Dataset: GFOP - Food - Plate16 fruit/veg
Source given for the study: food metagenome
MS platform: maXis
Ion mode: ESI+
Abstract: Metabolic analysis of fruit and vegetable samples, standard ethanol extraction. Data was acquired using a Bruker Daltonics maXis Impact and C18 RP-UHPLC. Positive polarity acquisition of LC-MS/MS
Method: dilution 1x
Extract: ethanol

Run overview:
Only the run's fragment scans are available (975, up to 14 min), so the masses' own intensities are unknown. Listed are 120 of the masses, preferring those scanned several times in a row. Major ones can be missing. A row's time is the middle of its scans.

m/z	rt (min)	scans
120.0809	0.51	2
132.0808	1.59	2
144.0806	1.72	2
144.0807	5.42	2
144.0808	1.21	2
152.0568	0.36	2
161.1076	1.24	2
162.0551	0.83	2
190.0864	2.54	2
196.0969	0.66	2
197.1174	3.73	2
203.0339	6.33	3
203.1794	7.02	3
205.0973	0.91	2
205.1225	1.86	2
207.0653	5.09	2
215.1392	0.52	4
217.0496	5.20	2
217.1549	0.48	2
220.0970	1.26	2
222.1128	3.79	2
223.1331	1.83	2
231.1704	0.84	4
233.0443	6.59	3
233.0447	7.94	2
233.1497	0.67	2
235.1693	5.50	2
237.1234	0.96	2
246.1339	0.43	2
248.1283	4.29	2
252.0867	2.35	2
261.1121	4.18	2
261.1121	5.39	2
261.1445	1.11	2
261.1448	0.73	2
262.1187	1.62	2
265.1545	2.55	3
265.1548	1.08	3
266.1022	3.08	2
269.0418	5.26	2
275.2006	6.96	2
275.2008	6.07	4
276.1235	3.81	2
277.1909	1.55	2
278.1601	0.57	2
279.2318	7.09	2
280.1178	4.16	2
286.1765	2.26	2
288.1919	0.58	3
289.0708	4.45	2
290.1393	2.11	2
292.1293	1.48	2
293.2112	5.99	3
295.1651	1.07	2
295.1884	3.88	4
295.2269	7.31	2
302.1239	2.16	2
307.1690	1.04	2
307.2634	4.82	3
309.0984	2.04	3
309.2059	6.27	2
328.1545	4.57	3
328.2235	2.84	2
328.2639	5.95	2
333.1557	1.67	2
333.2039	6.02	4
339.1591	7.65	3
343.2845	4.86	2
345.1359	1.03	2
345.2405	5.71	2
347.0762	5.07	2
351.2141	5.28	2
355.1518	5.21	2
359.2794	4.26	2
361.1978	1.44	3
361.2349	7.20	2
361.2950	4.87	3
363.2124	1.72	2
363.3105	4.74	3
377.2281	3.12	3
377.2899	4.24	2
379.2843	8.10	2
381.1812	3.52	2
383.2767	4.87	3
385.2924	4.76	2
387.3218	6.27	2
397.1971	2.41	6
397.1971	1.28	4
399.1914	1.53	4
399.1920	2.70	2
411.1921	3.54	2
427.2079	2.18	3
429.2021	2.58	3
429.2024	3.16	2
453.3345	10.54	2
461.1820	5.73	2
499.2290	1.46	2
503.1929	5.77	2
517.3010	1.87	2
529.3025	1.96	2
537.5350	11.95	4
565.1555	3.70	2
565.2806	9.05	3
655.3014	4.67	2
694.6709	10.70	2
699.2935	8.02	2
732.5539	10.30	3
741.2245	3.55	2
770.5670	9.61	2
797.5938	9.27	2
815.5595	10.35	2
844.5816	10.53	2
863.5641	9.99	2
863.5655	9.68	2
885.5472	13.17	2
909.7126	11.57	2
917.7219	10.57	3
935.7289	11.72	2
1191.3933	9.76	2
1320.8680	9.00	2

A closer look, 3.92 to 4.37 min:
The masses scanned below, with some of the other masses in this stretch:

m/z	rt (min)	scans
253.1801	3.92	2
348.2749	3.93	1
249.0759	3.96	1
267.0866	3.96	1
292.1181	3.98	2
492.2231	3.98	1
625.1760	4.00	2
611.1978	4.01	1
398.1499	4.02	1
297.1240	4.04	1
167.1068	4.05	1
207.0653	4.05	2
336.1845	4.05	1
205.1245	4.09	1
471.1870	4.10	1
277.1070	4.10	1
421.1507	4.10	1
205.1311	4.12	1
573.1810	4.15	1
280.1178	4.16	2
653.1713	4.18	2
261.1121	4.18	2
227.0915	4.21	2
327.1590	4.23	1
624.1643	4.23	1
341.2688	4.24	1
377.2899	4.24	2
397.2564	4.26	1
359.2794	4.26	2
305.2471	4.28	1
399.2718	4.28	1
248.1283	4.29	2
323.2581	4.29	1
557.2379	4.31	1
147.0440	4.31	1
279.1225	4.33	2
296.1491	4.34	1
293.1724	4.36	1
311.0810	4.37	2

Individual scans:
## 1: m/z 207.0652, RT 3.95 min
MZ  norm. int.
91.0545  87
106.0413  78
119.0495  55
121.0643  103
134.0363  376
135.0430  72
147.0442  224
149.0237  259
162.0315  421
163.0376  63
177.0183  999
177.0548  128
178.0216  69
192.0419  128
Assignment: Ion formula C11H11O4+; adduct and structure open. Estimated probability 1.00.
Annotated peaks:
- 91.0545: C7H7+
- 119.0495: C8H7O+ (C3H4O3 lost)
- 121.0643: C8H9O+ (C3H2O3 lost)
- 134.0363: C8H6O2+•
- 147.0442: C9H7O2+ (C2H4O2 lost)
- 149.0237: C8H5O3+ (C3H6O lost)
- 162.0315: C9H6O3+•
- 177.0183: C9H5O4+ (C2H6 lost)
- 177.0548: C10H9O3+ (CH2O lost)
- 192.0419: C10H8O4+•

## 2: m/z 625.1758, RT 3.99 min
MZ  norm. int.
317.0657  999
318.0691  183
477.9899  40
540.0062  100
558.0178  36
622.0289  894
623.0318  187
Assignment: Ion formula C28H33O16+; adduct and structure open.

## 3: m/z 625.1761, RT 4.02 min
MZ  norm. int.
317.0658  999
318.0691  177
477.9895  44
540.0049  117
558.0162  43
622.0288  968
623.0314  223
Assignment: Ion formula C28H33O16+; adduct and structure open. Some main peaks are unassigned, so the spectrum may be mixed.

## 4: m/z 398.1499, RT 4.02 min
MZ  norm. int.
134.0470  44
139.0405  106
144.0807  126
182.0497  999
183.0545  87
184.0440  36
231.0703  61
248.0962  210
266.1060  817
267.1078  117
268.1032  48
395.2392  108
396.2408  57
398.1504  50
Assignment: Tentatively 2-Methylthioribosyl-trans-zeatin, CSc1nc(NCC=C(C)CO)c2ncn(C3OC(CO)C(O)C3O)c2n1 (C16H23N5O5S, [M+H]+). Estimated probability 0.66.
Candidates for C16H23N5O5S [M+H]+, with the chance of each:
- 2-Methylthioribosyl-trans-zeatin, CSc1nc(NCC=C(C)CO)c2ncn(C3OC(CO)C(O)C3O)c2n1, p=0.66
- other, p=0.34
Annotated peaks:
- 134.0470: C5H4N5+
- 144.0807: C10H10N+
- 182.0497: C6H8N5S+
- 231.0703: C11H11N4S+
- 248.0962: C11H14N5S+
- 266.1060: C10H20NO5S+
- 268.1032: C10H14N5O4+
- 398.1504: precursor

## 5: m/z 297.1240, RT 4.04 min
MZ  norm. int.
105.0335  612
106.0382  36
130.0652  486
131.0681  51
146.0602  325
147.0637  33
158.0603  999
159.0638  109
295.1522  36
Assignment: C17H17N2O3+; most likely C17H16N2O3 as [M+H]+. No structure assigned. Estimated probability 0.92.
Annotated peaks:
- 105.0335: C7H5O+
- 130.0652: C9H8N+
- 146.0602: C9H8NO+
- 158.0603: C10H8NO+

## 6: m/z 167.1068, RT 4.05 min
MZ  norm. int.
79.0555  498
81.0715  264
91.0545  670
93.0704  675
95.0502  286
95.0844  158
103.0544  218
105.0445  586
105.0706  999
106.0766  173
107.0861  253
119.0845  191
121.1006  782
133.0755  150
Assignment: Mass differences fit CH2O2 to 121.1006, C2H4O2 to 107.0861. By mass alone: 93.0704 C7H9+, 91.0545 C7H7+. Formula: undetermined. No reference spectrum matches.

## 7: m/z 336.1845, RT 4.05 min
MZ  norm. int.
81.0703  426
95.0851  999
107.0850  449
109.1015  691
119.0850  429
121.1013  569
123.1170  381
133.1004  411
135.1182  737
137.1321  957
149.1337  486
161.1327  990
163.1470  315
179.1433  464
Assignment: By mass alone: 161.1327 C12H17+, 137.1321 C10H17+, 123.1170 C9H15+, 121.1013 C9H13+, 109.1015 C8H13+, 95.0851 C7H11+, 81.0703 C6H9+. Formula: undetermined. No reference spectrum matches.

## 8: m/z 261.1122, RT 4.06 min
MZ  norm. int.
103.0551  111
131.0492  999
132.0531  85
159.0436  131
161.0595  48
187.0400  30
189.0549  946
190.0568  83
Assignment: C15H17O4+; most likely C15H16O4 as [M+H]+. No structure assigned. Estimated probability 0.73. Likely class: Coumarins and derivatives.
Candidates, with the chance of each:
- Meranzin, COc1ccc2ccc(=O)oc2c1CC(O)C(C)(C)O as [M+H-H2O]+, p=0.13
- Isomeranzin, COc1ccc2ccc(=O)oc2c1CC(=O)C(C)C as [M+H]+, p=0.09
- Meranzin, COc1ccc2ccc(=O)oc2c1CC1OC1(C)C as [M+H]+, p=0.08
- other, p=0.70
Annotated peaks:
- 103.0551: C8H7+
- 131.0492: C9H7O+
- 159.0436: C10H7O2+
- 161.0595: C10H9O2+
- 189.0549: C11H9O3+ (C4H8O lost)

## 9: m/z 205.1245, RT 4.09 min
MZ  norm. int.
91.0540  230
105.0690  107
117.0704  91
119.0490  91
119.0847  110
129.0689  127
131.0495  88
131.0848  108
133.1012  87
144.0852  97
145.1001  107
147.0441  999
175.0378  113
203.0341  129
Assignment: By mass alone: 117.0704 C9H9+. Formula: undetermined. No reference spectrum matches.

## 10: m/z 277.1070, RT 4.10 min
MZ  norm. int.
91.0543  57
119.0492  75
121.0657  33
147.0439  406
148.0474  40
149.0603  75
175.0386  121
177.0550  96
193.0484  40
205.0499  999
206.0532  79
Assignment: C15H17O5+; most likely C15H16O5 as [M+H]+. No structure assigned. Estimated probability 0.96.
Annotated peaks:
- 91.0543: C7H7+
- 119.0492: C8H7O+
- 147.0439: C9H7O2+
- 149.0603: C9H9O2+
- 175.0386: C10H7O3+
- 177.0550: C10H9O3+
- 205.0499: C11H9O4+ (C4H8O lost)

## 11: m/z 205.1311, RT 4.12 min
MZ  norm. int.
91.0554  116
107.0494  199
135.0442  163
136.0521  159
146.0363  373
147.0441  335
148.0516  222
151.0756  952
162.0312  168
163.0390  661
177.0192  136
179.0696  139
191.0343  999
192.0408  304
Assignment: Formula: undetermined. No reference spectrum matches.

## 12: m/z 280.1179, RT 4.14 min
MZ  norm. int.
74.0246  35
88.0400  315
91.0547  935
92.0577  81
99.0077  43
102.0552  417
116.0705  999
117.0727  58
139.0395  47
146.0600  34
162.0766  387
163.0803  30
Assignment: [M+H]+ of C14H17NO5; a weak lead is 4-ethoxy-4-oxo-2-[(2-phenylacetyl)amino]butanoic acid, CCOC(=O)CC(NC(=O)Cc1ccccc1)C(=O)O or something close to it. Estimated probability 0.51.
Candidates for C14H17NO5 [M+H]+, with the chance of each:
- 4-ethoxy-4-oxo-2-[(2-phenylacetyl)amino]butanoic acid, CCOC(=O)CC(NC(=O)Cc1ccccc1)C(=O)O, p=0.28
- other, p=0.72
Annotated peaks:
- 88.0400: C3H6NO2+
- 91.0547: C7H7+
- 99.0077: C4H3O3+
- 102.0552: C4H8NO2+
- 116.0705: C5H10NO2+
- 139.0395: C7H7O3+
- 162.0766: C6H12NO4+

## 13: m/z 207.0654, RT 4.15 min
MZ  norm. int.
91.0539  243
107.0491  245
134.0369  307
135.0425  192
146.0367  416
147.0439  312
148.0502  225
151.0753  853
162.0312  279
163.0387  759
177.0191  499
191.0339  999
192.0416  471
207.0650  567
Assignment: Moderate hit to Scoparone, COc1cc2ccc(=O)oc2cc1OC; C11H10O4 as [M+H]+. The formula is firmer than the structure.
Annotated peaks:
- 91.0539: C7H7+
- 107.0491: C7H7O+
- 134.0369: C8H6O2+•
- 146.0367: C9H6O2+•
- 147.0439: C9H7O2+ (C2H4O2 lost)
- 151.0753: C9H11O2+ (C2O2 lost)
- 162.0312: C9H6O3+•
- 163.0387: C9H7O3+ (C2H4O lost)
- 177.0191: C9H5O4+ (C2H6 lost)
- 191.0339: C10H7O4+ (CH4 lost)
- 192.0416: C10H8O4+•
- 207.0650: precursor

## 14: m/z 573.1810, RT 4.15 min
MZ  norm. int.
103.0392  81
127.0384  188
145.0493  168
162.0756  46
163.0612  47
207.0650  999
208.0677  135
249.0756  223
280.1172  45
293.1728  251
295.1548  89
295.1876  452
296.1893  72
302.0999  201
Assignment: Ion formula C25H33O15+; adduct and structure open. Estimated probability 0.94.
Annotated peaks:
- 103.0392: C4H7O3+
- 127.0384: C6H7O3+
- 145.0493: C6H9O4+
- 207.0650: C11H11O4+
- 249.0756: C13H13O5+
- 295.1548: C16H23O5+
- 302.0999: C13H18O8+•

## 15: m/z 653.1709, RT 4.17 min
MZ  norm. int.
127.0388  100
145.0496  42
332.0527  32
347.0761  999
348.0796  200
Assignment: Ion formula C29H33O17+; adduct and structure open. Estimated probability 1.00.
Annotated peaks:
- 127.0388: C6H7O3+
- 145.0496: C6H9O4+
- 347.0761: C17H15O8+

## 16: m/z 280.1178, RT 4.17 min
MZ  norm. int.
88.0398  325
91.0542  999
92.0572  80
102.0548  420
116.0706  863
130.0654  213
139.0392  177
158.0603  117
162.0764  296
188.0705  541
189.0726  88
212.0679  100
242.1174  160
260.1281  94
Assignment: C14H18NO5+; most likely C14H17NO5 as [M+H]+. No structure assigned. Estimated probability 0.95.
Candidates for C14H17NO5 [M+H]+, with the chance of each:
- 4-ethoxy-4-oxo-2-[(2-phenylacetyl)amino]butanoic acid, CCOC(=O)CC(NC(=O)Cc1ccccc1)C(=O)O, p=0.28
- other, p=0.72
Annotated peaks:
- 88.0398: C3H6NO2+
- 91.0542: C7H7+
- 102.0548: C4H8NO2+
- 116.0706: C5H10NO2+
- 130.0654: C9H8N+
- 139.0392: C7H7O3+
- 158.0603: C10H8NO+
- 162.0764: C6H12NO4+
- 188.0705: C11H10NO2+ (C3H8O3 lost)
- 212.0679: C10H12O5+•

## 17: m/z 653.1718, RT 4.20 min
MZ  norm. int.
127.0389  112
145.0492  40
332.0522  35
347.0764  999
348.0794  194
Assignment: Ion formula C29H33O17+; adduct and structure open. Estimated probability 1.00.
Annotated peaks:
- 127.0389: C6H7O3+
- 347.0764: C17H15O8+

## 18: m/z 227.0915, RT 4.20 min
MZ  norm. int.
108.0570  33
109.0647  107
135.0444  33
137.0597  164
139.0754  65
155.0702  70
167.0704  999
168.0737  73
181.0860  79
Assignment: C11H15O5+; most likely C11H14O5 as [M+H]+. No structure assigned. Estimated probability 0.89.
Annotated peaks:
- 109.0647: C7H9O+
- 137.0597: C8H9O2+ (C3H6O3 lost)
- 139.0754: C8H11O2+ (C3H4O3 lost)
- 155.0702: C8H11O3+ (C3H4O2 lost)
- 167.0704: C9H11O3+ (C2H4O2 lost)
- 181.0860: C10H13O3+ (CH2O2 lost)

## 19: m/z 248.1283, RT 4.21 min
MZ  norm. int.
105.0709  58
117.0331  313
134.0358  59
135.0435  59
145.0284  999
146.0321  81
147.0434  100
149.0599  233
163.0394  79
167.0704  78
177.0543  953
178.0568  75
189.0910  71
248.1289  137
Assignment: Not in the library, but it fragments like Ferulamide (COc1cc(C=CC(N)=O)ccc1O) offset by +54.0470 = +C4H6. That gives C14H17NO3 ([M+H]+). The scaffold is a hypothesis.
Annotated peaks:
- 117.0331: C8H5O+
- 135.0435: C8H7O2+
- 145.0284: C9H5O2+
- 149.0599: C9H9O2+ (C5H9NO lost)
- 163.0394: C9H7O3+ (C5H11N lost)
- 177.0543: C10H9O3+ (C4H9N lost)
- 189.0910: C12H13O2+ (C2H5NO lost)
- 248.1289: precursor

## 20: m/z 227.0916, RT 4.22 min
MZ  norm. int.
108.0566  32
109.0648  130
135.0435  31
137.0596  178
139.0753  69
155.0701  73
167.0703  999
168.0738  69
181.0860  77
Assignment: C11H15O5+; most likely C11H14O5 as [M+H]+. No structure assigned. Estimated probability 0.89.
Annotated peaks:
- 109.0648: C7H9O+
- 137.0596: C8H9O2+ (C3H6O3 lost)
- 139.0753: C8H11O2+ (C3H4O3 lost)
- 155.0701: C8H11O3+ (C3H4O2 lost)
- 167.0703: C9H11O3+ (C2H4O2 lost)
- 181.0860: C10H13O3+ (CH2O2 lost)

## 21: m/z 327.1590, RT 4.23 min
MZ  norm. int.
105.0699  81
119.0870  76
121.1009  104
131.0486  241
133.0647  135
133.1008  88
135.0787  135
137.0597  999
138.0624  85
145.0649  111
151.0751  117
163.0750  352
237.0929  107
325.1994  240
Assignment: Ion formula C20H23O4+; adduct and structure open. Estimated probability 1.00.
Annotated peaks:
- 105.0699: C8H9+
- 121.1009: C9H13+
- 131.0486: C9H7O+
- 133.0647: C9H9O+
- 133.1008: C10H13+
- 137.0597: C8H9O2+
- 145.0649: C10H9O+
- 151.0751: C9H11O2+
- 163.0750: C10H11O2+

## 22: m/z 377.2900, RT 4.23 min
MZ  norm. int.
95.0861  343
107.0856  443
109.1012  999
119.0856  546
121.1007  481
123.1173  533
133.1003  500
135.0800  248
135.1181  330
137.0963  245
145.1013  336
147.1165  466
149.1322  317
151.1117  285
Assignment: Ion formula probably C20H41O6+. Estimated probability 0.54.
Annotated peaks:
- 95.0861: C7H11+
- 107.0856: C8H11+
- 109.1012: C8H13+
- 119.0856: C9H11+
- 121.1007: C9H13+
- 123.1173: C9H15+
- 133.1003: C10H13+
- 135.0800: C9H11O+
- 137.0963: C9H13O+
- 145.1013: C11H13+
- 147.1165: C11H15+
- 149.1322: C11H17+
- 151.1117: C10H15O+

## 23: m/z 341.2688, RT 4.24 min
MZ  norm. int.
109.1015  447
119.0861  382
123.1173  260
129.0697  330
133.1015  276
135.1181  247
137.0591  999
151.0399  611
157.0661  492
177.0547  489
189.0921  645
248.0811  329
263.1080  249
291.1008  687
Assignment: Ion formula probably C20H37O4+.

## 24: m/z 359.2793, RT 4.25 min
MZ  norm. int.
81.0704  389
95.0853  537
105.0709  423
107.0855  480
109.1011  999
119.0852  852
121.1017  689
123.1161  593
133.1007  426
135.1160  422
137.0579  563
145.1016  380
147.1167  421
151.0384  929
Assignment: C20H39O5+; most likely C20H38O5 as [M+H]+. No structure assigned. Estimated probability 0.86.
Annotated peaks:
- 81.0704: C6H9+
- 95.0853: C7H11+
- 105.0709: C8H9+
- 107.0855: C8H11+
- 109.1011: C8H13+
- 119.0852: C9H11+
- 121.1017: C9H13+
- 123.1161: C9H15+
- 133.1007: C10H13+
- 135.1160: C10H15+
- 145.1016: C11H13+
- 147.1167: C11H15+

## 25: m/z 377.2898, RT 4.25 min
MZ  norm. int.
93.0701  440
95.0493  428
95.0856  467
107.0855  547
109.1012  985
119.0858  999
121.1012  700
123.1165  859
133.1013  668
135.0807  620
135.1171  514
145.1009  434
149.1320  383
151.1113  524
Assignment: Ion formula probably C20H41O6+. Estimated probability 0.54.
Annotated peaks:
- 93.0701: C7H9+
- 95.0493: C6H7O+
- 95.0856: C7H11+
- 107.0855: C8H11+
- 109.1012: C8H13+
- 119.0858: C9H11+
- 121.1012: C9H13+
- 123.1165: C9H15+
- 133.1013: C10H13+
- 135.0807: C9H11O+
- 135.1171: C10H15+
- 145.1009: C11H13+
- 149.1320: C11H17+
- 151.1113: C10H15O+

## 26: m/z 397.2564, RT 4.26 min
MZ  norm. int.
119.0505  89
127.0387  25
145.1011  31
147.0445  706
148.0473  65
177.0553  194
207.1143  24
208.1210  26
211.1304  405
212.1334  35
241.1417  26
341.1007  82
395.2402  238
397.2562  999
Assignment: Ranked ion formulas (unconfirmed): C20H38NaO6+, score 0.10. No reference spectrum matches.

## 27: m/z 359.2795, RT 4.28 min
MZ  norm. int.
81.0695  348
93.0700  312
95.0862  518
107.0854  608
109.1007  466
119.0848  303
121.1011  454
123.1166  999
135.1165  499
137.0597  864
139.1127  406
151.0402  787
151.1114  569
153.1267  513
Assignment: C20H39O5+; most likely C20H38O5 as [M+H]+. No structure assigned. Estimated probability 0.83.
Annotated peaks:
- 81.0695: C6H9+
- 93.0700: C7H9+
- 95.0862: C7H11+
- 107.0854: C8H11+
- 109.1007: C8H13+
- 119.0848: C9H11+
- 121.1011: C9H13+
- 123.1166: C9H15+
- 135.1165: C10H15+
- 137.0597: C8H9O2+
- 139.1127: C9H15O+
- 151.1114: C10H15O+
- 153.1267: C10H17O+

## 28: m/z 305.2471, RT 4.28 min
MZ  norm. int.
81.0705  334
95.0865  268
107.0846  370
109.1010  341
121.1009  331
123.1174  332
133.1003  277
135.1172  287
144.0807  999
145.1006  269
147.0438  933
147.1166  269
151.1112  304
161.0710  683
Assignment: Ion formula probably C20H33O2+. This ion alone may not settle the call.

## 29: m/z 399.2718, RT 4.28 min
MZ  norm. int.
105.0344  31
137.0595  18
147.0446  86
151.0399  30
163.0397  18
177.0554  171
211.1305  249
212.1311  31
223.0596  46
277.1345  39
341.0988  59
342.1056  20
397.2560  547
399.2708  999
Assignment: Ion formula probably C20H40NaO6+.

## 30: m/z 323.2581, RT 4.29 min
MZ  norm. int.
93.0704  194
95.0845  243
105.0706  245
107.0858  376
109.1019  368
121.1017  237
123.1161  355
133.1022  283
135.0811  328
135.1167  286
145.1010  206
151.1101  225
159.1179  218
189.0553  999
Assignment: Elutes with scan 24, and together they fit one molecule, C20H38O5, as [M+H]+ there and [M+H-2H2O]+ here. That would make the ion C20H35O3+.
Annotated peaks:
- 93.0704: C7H9+
- 105.0706: C8H9+
- 107.0858: C8H11+
- 109.1019: C8H13+
- 121.1017: C9H13+
- 123.1161: C9H15+
- 133.1022: C10H13+
- 135.0811: C9H11O+
- 135.1167: C10H15+
- 145.1010: C11H13+
- 159.1179: C12H15+

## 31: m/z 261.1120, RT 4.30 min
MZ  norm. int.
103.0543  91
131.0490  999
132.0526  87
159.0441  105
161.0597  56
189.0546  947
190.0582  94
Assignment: Ion formula C15H17O4+; adduct and structure open. Estimated probability 1.00. Likely class: Coumarins and derivatives.
Annotated peaks:
- 103.0543: C8H7+
- 131.0490: C9H7O+
- 159.0441: C10H7O2+
- 161.0597: C10H9O2+
- 189.0546: C11H9O3+ (C4H8O lost)

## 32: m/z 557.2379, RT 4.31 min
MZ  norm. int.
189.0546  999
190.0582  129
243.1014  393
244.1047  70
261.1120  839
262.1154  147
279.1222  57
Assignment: Ion formula C30H37O10+; adduct and structure open. Estimated probability 0.99.
Annotated peaks:
- 189.0546: C11H9O3+
- 243.1014: C15H15O3+
- 261.1120: C15H17O4+
- 279.1222: C15H19O5+

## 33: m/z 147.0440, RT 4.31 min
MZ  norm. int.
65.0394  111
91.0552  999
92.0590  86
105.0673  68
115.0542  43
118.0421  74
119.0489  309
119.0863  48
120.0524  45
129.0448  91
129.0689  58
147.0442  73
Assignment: Ion formula C9H7O2+; adduct and structure open. May be an in-source fragment. Estimated probability 0.95.
Annotated peaks:
- 65.0394: C5H5+ (C4H2O2 lost)
- 91.0552: C7H7+ (C2O2 lost)
- 119.0489: C8H7O+ (CO lost)
- 147.0442: precursor

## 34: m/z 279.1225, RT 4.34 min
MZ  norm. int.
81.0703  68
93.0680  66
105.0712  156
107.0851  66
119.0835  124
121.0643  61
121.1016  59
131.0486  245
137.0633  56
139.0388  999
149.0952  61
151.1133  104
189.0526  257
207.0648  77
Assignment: Ion formula C15H19O5+; adduct and structure open. Estimated probability 0.95.
Annotated peaks:
- 81.0703: C6H9+
- 107.0851: C8H11+
- 121.0643: C8H9O+
- 121.1016: C9H13+
- 131.0486: C9H7O+
- 139.0388: C7H7O3+
- 149.0952: C10H13O+
- 207.0648: C11H11O4+ (C4H8O lost)

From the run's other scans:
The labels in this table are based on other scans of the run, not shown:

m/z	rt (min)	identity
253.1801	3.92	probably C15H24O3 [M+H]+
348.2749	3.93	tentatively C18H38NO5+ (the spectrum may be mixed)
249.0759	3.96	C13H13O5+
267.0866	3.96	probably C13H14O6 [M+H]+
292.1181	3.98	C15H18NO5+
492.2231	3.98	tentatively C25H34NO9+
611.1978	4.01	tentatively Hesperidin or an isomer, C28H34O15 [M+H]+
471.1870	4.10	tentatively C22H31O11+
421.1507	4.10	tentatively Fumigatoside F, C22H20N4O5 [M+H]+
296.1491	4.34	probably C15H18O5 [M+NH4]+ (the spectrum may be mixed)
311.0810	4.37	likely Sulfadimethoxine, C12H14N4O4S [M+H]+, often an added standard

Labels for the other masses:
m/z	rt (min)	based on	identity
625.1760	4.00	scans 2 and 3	probably C28H33O16+
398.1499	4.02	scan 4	tentatively 2-Methylthioribosyl-trans-zeatin, C16H23N5O5S [M+H]+
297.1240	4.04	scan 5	probably C17H16N2O3 [M+H]+
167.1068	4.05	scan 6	unassigned
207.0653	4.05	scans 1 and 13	tentatively Scoparone or an isomer, C11H10O4 [M+H]+
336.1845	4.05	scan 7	unassigned
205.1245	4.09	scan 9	unassigned
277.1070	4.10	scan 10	probably C15H16O5 [M+H]+
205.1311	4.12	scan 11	unassigned
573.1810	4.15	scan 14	C25H33O15+
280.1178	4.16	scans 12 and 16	tentatively 4-ethoxy-4-oxo-2-[(2-phenylacetyl)amino]butanoic acid or an isomer, C14H17NO5 [M+H]+
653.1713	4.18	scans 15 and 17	C29H33O17+
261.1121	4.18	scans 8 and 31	probably C15H16O4 [M+H]+
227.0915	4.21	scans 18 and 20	probably C11H14O5 [M+H]+
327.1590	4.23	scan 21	C20H23O4+
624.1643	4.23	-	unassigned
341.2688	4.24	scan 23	tentatively C20H37O4+
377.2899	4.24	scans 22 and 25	tentatively C20H41O6+
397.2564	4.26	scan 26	unassigned
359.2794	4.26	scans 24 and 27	probably C20H38O5 [M+H]+
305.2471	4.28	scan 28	tentatively C20H33O2+
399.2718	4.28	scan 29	tentatively C20H40NaO6+
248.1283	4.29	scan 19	probably C14H17NO3 [M+H]+
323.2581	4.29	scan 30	C20H35O3+
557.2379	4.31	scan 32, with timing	probably [2M+H]+ of the molecule that gives 296.1491 (C15H18O5)
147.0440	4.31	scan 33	probably C9H7O2+
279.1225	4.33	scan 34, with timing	probably [M+H]+ of the molecule that gives 296.1491 (C15H18O5)
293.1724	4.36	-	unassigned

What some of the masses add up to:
- At 4.34 min, 3 masses probably come from one molecule, C15H18O5: 296.1491 [M+NH4]+, 279.1225 [M+H]+ and 557.2379 [2M+H]+.